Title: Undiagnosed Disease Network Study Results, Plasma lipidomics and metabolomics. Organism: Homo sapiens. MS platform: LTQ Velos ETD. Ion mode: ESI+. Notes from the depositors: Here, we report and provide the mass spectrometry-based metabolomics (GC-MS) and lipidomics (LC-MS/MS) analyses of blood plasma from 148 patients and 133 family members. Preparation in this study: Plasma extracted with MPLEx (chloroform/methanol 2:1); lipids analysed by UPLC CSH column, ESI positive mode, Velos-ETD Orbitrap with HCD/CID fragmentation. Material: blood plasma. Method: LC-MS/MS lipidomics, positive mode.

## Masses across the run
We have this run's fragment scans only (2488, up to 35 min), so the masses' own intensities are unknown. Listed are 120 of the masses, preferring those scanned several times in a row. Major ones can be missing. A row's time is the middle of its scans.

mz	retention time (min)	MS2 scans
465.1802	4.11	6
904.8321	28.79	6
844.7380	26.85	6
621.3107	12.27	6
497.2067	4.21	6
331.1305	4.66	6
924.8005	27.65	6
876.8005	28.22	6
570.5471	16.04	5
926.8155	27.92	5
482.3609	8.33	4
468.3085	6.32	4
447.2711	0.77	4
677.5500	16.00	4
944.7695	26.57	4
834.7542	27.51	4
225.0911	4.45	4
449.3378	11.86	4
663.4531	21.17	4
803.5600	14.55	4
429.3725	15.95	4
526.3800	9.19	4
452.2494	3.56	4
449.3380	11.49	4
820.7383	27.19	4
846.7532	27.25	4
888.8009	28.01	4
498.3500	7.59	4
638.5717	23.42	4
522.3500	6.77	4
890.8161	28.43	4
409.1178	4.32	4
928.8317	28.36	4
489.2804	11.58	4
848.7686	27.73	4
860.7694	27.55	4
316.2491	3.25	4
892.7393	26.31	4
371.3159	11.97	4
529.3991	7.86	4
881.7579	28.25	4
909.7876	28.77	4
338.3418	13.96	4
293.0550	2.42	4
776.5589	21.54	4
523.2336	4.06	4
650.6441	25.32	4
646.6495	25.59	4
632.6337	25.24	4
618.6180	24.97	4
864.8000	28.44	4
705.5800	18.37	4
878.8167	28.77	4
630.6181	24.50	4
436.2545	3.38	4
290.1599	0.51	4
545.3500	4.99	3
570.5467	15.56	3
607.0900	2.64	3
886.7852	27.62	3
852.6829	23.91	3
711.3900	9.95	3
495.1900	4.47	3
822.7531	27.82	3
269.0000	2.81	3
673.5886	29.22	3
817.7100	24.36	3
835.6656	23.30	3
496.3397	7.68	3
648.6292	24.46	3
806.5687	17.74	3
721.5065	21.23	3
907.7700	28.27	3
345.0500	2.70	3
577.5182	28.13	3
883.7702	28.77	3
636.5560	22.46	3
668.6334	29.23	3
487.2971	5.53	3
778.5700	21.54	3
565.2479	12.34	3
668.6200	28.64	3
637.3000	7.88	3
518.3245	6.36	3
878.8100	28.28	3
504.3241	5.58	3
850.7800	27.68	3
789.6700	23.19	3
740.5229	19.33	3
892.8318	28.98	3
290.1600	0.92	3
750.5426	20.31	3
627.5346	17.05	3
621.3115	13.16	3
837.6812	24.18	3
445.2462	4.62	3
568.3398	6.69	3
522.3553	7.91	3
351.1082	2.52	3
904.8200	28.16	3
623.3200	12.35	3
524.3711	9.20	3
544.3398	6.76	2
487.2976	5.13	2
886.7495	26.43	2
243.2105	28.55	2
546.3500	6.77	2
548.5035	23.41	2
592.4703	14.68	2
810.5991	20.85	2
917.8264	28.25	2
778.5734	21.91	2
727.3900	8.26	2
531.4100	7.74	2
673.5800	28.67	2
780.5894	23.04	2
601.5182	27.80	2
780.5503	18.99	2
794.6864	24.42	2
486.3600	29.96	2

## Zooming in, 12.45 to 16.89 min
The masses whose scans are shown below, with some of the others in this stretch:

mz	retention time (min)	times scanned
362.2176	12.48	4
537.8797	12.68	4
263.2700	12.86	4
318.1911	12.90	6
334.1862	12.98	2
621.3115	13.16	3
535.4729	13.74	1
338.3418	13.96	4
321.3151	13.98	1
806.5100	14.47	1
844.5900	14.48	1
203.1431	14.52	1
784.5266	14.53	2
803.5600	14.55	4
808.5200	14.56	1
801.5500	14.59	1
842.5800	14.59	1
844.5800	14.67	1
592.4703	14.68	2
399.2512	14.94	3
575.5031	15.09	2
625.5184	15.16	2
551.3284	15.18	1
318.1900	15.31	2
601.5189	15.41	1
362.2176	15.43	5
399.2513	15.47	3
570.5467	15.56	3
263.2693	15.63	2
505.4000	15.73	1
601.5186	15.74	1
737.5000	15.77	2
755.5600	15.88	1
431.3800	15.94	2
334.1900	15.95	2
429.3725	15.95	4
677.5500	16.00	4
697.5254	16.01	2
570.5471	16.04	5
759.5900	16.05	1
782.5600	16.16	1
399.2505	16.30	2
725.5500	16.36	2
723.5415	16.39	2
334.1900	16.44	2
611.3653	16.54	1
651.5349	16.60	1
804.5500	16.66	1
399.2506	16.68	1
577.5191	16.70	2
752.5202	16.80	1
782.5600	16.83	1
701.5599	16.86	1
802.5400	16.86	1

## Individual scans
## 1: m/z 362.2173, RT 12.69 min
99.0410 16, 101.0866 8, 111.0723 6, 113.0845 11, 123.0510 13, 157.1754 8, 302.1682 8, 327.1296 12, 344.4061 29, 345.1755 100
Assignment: The ion is C17H32NO7+. A better scan would help confirm this.

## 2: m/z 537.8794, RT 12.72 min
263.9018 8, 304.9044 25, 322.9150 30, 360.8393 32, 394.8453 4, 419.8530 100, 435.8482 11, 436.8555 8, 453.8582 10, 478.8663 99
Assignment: Likely inorganic or metal-containing ion.

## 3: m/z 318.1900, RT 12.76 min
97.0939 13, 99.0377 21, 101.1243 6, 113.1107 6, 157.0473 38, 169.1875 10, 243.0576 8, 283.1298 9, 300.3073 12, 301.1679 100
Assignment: The ion is C15H28NO6+. A better scan would help confirm this.

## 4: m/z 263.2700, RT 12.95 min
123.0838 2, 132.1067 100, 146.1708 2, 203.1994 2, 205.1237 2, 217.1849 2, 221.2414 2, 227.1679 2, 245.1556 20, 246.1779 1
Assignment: Ion formula probably C14H35N2O2+. A better scan would help confirm this. Much of the strong signal is not assigned to this ion.

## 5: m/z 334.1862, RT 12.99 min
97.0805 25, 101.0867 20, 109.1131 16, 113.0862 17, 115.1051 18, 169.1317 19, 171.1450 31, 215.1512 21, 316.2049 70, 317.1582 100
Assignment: The ion is C15H28NO7+. A better scan would help confirm this.

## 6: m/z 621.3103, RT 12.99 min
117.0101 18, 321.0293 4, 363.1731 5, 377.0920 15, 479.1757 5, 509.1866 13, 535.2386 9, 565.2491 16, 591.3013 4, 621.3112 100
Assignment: Ion C33H51O7P2+, likely [M+H]+ of C33H50O7P2; structure open. A better scan would help confirm this.
Structure candidates for C33H50O7P2 [M+H]+, most likely first: CC(C)(C)c1ccc(OP2OCC3(CO2)COP(=O)(Oc2ccc(C(C)(C)C)cc2C(C)(C)C)OC3)c(C(C)(C)C)c1 (0.29); CC(C)(C)c1ccc(OP2(=O)OCC3(CO2)COP(=O)(c2ccc(C(C)(C)C)cc2C(C)(C)C)OC3)c(C(C)(C)C)c1 (in silico) (0.03); other (0.68)

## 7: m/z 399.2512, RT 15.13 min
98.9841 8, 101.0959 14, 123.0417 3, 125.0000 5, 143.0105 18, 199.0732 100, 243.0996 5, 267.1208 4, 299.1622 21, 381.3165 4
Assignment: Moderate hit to Tri(butoxyethyl)phosphate, CCCCOCCOP(=O)(OCCOCCCC)OCCOCCCC; C18H39O7P as [M+H]+. The formula is firmer than the structure. Class: Organic acids and derivatives / Organic phosphoric acids and derivatives.

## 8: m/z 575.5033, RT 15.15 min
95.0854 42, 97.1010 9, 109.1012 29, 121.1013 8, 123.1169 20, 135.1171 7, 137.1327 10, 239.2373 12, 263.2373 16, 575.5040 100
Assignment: The ion is C37H67O4+. Class: Glycerolipids.

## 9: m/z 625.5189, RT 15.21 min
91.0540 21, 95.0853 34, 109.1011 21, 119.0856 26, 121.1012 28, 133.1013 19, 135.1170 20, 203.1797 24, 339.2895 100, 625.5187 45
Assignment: Ion C41H69O4+, likely [M+H-H2O]+ of C41H70O5; structure open. Class: Glycerolipids.

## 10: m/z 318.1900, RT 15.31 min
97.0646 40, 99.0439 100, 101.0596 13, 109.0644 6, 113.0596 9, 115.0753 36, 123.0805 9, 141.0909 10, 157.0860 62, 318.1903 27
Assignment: Ion C15H28NO6+, likely [M+NH4]+ of C15H24O6; structure open.

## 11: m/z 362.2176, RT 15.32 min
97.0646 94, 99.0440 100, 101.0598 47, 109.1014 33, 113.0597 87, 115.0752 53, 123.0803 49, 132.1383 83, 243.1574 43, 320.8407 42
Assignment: The ion is C17H32NO7+.

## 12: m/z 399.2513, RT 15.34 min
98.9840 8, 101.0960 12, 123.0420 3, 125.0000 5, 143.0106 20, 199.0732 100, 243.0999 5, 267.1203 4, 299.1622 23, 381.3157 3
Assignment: Tentative: Tri(butoxyethyl)phosphate (C18H39O7P, [M+H]+), C(CCC)OCCOP(=O)(OCCOCCCC)OCCOCCCC, or a close isomer. Compound class: Organic phosphoric acids and derivatives.

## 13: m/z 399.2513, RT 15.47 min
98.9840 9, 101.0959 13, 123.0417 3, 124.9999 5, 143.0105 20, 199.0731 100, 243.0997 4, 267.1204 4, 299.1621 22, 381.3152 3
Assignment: Level 3: C18H39O7P | [M+H]+ | Tri(butoxyethyl)phosphate or isomer | CCCCOCCOP(=O)(OCCOCCCC)OCCOCCCC. Compound class: Organic acids and derivatives / Organic phosphoric acids and derivatives.

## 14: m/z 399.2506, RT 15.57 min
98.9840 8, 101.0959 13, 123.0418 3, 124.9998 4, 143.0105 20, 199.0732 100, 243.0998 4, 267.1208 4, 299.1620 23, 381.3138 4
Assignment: Tentative: Tri(butoxyethyl)phosphate (C18H39O7P, [M+H]+), CCCCOCCOP(=O)(OCCOCCCC)OCCOCCCC, or a close isomer. Compound class: Organic acids and derivatives > Organic phosphoric acids and derivatives.

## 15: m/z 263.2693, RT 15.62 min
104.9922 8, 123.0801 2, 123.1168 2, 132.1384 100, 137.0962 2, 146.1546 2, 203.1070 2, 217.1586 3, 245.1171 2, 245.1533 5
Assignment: Ion formula probably C14H35N2O2+.

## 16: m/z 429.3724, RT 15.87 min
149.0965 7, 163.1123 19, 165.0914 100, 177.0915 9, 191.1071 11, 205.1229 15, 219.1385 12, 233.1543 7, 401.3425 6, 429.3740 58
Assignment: The ion is C29H49O2+. Class: Prenol lipids.

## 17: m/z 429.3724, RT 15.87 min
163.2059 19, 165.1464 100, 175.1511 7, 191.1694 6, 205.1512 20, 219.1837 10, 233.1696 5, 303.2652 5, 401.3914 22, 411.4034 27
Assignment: The ion is C29H49O2+. A better scan would help confirm this. Much of the strong signal is not assigned to this ion.

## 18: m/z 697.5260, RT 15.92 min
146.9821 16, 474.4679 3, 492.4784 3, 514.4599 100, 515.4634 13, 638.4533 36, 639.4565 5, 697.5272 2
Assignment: [M+Na]+ of SM 32:1;O2, C37H75N2O6P.

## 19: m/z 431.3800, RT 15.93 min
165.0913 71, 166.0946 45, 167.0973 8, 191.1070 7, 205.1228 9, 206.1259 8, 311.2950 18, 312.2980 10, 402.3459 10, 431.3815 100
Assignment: Unassigned.

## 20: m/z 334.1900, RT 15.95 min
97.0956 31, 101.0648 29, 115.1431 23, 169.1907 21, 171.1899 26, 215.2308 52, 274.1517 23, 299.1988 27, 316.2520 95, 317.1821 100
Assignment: No confident match or formula.

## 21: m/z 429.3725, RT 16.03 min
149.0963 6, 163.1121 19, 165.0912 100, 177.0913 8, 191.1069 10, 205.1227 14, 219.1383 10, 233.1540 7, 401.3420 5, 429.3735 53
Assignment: The ion is C29H49O2+. Class: Prenol lipids.

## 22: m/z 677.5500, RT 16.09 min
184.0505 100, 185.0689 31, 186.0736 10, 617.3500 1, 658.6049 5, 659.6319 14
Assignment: Likely inorganic or metal-containing ion. A better scan would help confirm this.

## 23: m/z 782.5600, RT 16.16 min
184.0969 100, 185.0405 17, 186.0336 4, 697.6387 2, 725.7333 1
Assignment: A weak lead: PC 36:5, C44H78NO8P, [M+H]+. The selected precursor is its M+2 isotope peak.

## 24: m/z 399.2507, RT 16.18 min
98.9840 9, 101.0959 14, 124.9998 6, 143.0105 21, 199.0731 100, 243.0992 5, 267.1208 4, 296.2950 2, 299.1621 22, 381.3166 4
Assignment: Tentative: Tri(butoxyethyl)phosphate (C18H39O7P, [M+H]+), C(CCC)OCCOP(=O)(OCCOCCCC)OCCOCCCC, or a close isomer. Compound class: Organic acids and derivatives / Organic phosphoric acids and derivatives.

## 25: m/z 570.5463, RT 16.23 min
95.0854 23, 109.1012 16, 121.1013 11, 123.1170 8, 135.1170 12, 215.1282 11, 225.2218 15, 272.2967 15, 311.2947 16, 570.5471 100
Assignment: Candidate ion formulas, none certain: C35H72NO4+ 0.69. Low-mass fragments fit 135.1170 C10H15+, 123.1170 C9H15+, 121.1013 C9H13+, 109.1012 C8H13+, 95.0854 C7H11+.

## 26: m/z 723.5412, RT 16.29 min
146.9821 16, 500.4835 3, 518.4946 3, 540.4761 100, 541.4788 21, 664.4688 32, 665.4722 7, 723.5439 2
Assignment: A weak lead: SM 34:2;O2, C39H77N2O6P, [M+Na]+.

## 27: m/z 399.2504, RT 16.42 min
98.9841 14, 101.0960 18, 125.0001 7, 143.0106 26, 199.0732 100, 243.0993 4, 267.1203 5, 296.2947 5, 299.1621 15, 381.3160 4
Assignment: Formula C18H39O7P, ion [M+H]+. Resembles Tri(butoxyethyl)phosphate (CCCCOCCOP(=O)(OCCOCCCC)OCCOCCCC) but not peak for peak; possibly an isomer. (Organic acids and derivatives > Organic phosphoric acids and derivatives)

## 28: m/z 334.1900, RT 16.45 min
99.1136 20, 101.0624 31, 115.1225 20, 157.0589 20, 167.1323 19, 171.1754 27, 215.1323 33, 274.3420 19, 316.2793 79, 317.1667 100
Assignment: Low-mass fragments fit 115.1225 C6H15N2+.

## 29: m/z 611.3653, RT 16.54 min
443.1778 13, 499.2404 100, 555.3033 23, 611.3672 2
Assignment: Ion formula probably C40H52O3P+. Class: Benzene and substituted derivatives.
Structure candidates for C40H51O3P [M+H]+, most likely first: CC(C)(C)c1ccc(OP(Oc2ccc(-c3ccccc3)cc2)Oc2ccc(C(C)(C)C)cc2C(C)(C)C)c(C(C)(C)C)c1 (in silico) (0.10); other (0.90)

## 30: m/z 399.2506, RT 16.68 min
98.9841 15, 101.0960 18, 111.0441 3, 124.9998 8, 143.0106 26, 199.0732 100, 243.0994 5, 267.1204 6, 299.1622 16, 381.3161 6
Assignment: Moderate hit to Tri(butoxyethyl)phosphate, C(COP(=O)(OCCOCCCC)OCCOCCCC)OCCCC; C18H39O7P as [M+H]+. The formula is firmer than the structure. (Organic phosphoric acids and derivatives)

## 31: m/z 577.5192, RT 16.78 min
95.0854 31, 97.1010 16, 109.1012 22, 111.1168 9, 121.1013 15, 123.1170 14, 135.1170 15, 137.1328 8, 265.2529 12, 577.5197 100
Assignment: The ion is C37H69O4+. Class: Glycerolipids.

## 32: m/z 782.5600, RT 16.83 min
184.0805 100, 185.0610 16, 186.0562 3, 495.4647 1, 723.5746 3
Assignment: Ion formula probably C44H79NO8P+. The selected precursor is its M+2 isotope peak.

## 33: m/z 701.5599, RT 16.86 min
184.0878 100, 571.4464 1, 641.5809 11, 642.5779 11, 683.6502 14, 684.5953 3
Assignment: Ion formula probably C39H78N2O6P+. A better scan would help confirm this.

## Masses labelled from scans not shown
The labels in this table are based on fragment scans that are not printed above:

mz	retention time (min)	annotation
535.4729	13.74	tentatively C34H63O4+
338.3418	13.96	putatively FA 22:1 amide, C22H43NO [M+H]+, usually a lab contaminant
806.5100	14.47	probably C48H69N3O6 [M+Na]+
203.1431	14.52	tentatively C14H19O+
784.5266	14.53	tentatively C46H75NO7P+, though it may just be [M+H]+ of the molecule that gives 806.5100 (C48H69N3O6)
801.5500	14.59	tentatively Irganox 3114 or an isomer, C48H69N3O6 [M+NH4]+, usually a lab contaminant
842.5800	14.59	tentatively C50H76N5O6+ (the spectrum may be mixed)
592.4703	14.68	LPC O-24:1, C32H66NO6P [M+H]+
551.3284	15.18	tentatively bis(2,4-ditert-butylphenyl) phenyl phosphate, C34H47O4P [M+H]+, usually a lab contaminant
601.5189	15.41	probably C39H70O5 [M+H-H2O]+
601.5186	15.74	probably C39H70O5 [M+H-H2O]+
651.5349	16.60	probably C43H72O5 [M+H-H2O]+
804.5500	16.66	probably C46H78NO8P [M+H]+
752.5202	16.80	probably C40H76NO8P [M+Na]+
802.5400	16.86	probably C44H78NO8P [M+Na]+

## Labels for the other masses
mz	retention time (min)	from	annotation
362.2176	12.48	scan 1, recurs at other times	probably C17H32NO7+ (perhaps background, or a peak's tail)
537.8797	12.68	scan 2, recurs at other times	probably an inorganic or metal-containing ion (perhaps background, or a peak's tail)
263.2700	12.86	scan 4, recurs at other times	tentatively C14H35N2O2+ (the spectrum may be mixed) (perhaps background, or a peak's tail)
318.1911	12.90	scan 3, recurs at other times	probably C15H28NO6+ (perhaps background, or a peak's tail)
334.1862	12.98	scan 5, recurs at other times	probably C15H28NO7+ (perhaps background, or a peak's tail)
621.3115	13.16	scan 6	probably C33H50O7P2 [M+H]+
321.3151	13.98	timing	probably [M+H-NH3]+ of the molecule that gives 338.3418 (putatively FA 22:1 amide), usually a lab contaminant
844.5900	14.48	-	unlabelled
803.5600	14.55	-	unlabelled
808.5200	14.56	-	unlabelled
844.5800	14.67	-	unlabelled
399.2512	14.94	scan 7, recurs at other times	tentatively Tri(butoxyethyl)phosphate or an isomer, C18H39O7P [M+H]+, usually a lab contaminant (perhaps background, or a peak's tail)
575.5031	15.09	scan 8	C37H67O4+
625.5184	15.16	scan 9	probably C41H70O5 [M+H-H2O]+
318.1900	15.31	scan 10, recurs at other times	probably C15H24O6 [M+NH4]+ (perhaps background, or a peak's tail)
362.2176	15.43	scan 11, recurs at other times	C17H32NO7+ (perhaps background, or a peak's tail)
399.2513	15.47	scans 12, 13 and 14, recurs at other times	tentatively Tri(butoxyethyl)phosphate or an isomer, C18H39O7P [M+H]+, usually a lab contaminant (perhaps background, or a peak's tail)
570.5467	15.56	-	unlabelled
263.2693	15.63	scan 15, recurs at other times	tentatively C14H35N2O2+ (perhaps background, or a peak's tail)
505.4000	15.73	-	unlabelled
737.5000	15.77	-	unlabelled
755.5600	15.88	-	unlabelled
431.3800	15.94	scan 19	unlabelled
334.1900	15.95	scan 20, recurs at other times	unlabelled (perhaps background, or a peak's tail)
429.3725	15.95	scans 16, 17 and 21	C29H49O2+
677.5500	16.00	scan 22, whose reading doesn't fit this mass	unlabelled
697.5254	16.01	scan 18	SM 32:1;O2, C37H75N2O6P [M+Na]+
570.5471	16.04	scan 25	unlabelled
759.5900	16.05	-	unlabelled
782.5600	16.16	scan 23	perhaps an isotope peak of C44H79NO8P+
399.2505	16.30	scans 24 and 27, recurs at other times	tentatively Tri(butoxyethyl)phosphate or an isomer, C18H39O7P [M+H]+, usually a lab contaminant (perhaps background, or a peak's tail)
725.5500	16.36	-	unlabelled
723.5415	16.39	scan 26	tentatively SM 34:2;O2, C39H77N2O6P [M+Na]+
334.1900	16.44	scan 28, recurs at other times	unlabelled (perhaps background, or a peak's tail)
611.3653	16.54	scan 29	tentatively C40H52O3P+
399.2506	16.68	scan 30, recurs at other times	tentatively Tri(butoxyethyl)phosphate or an isomer, C18H39O7P [M+H]+, usually a lab contaminant (perhaps background, or a peak's tail)
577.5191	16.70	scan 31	C37H69O4+
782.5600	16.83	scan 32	perhaps an isotope peak of C44H79NO8P+
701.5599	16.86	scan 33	tentatively C39H78N2O6P+

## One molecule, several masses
- At 13.96 min, 2 masses probably come from one molecule, putatively FA 22:1 amide (C22H43NO), usually a lab contaminant: 338.3418 [M+H]+ and 321.3151 [M+H-NH3]+.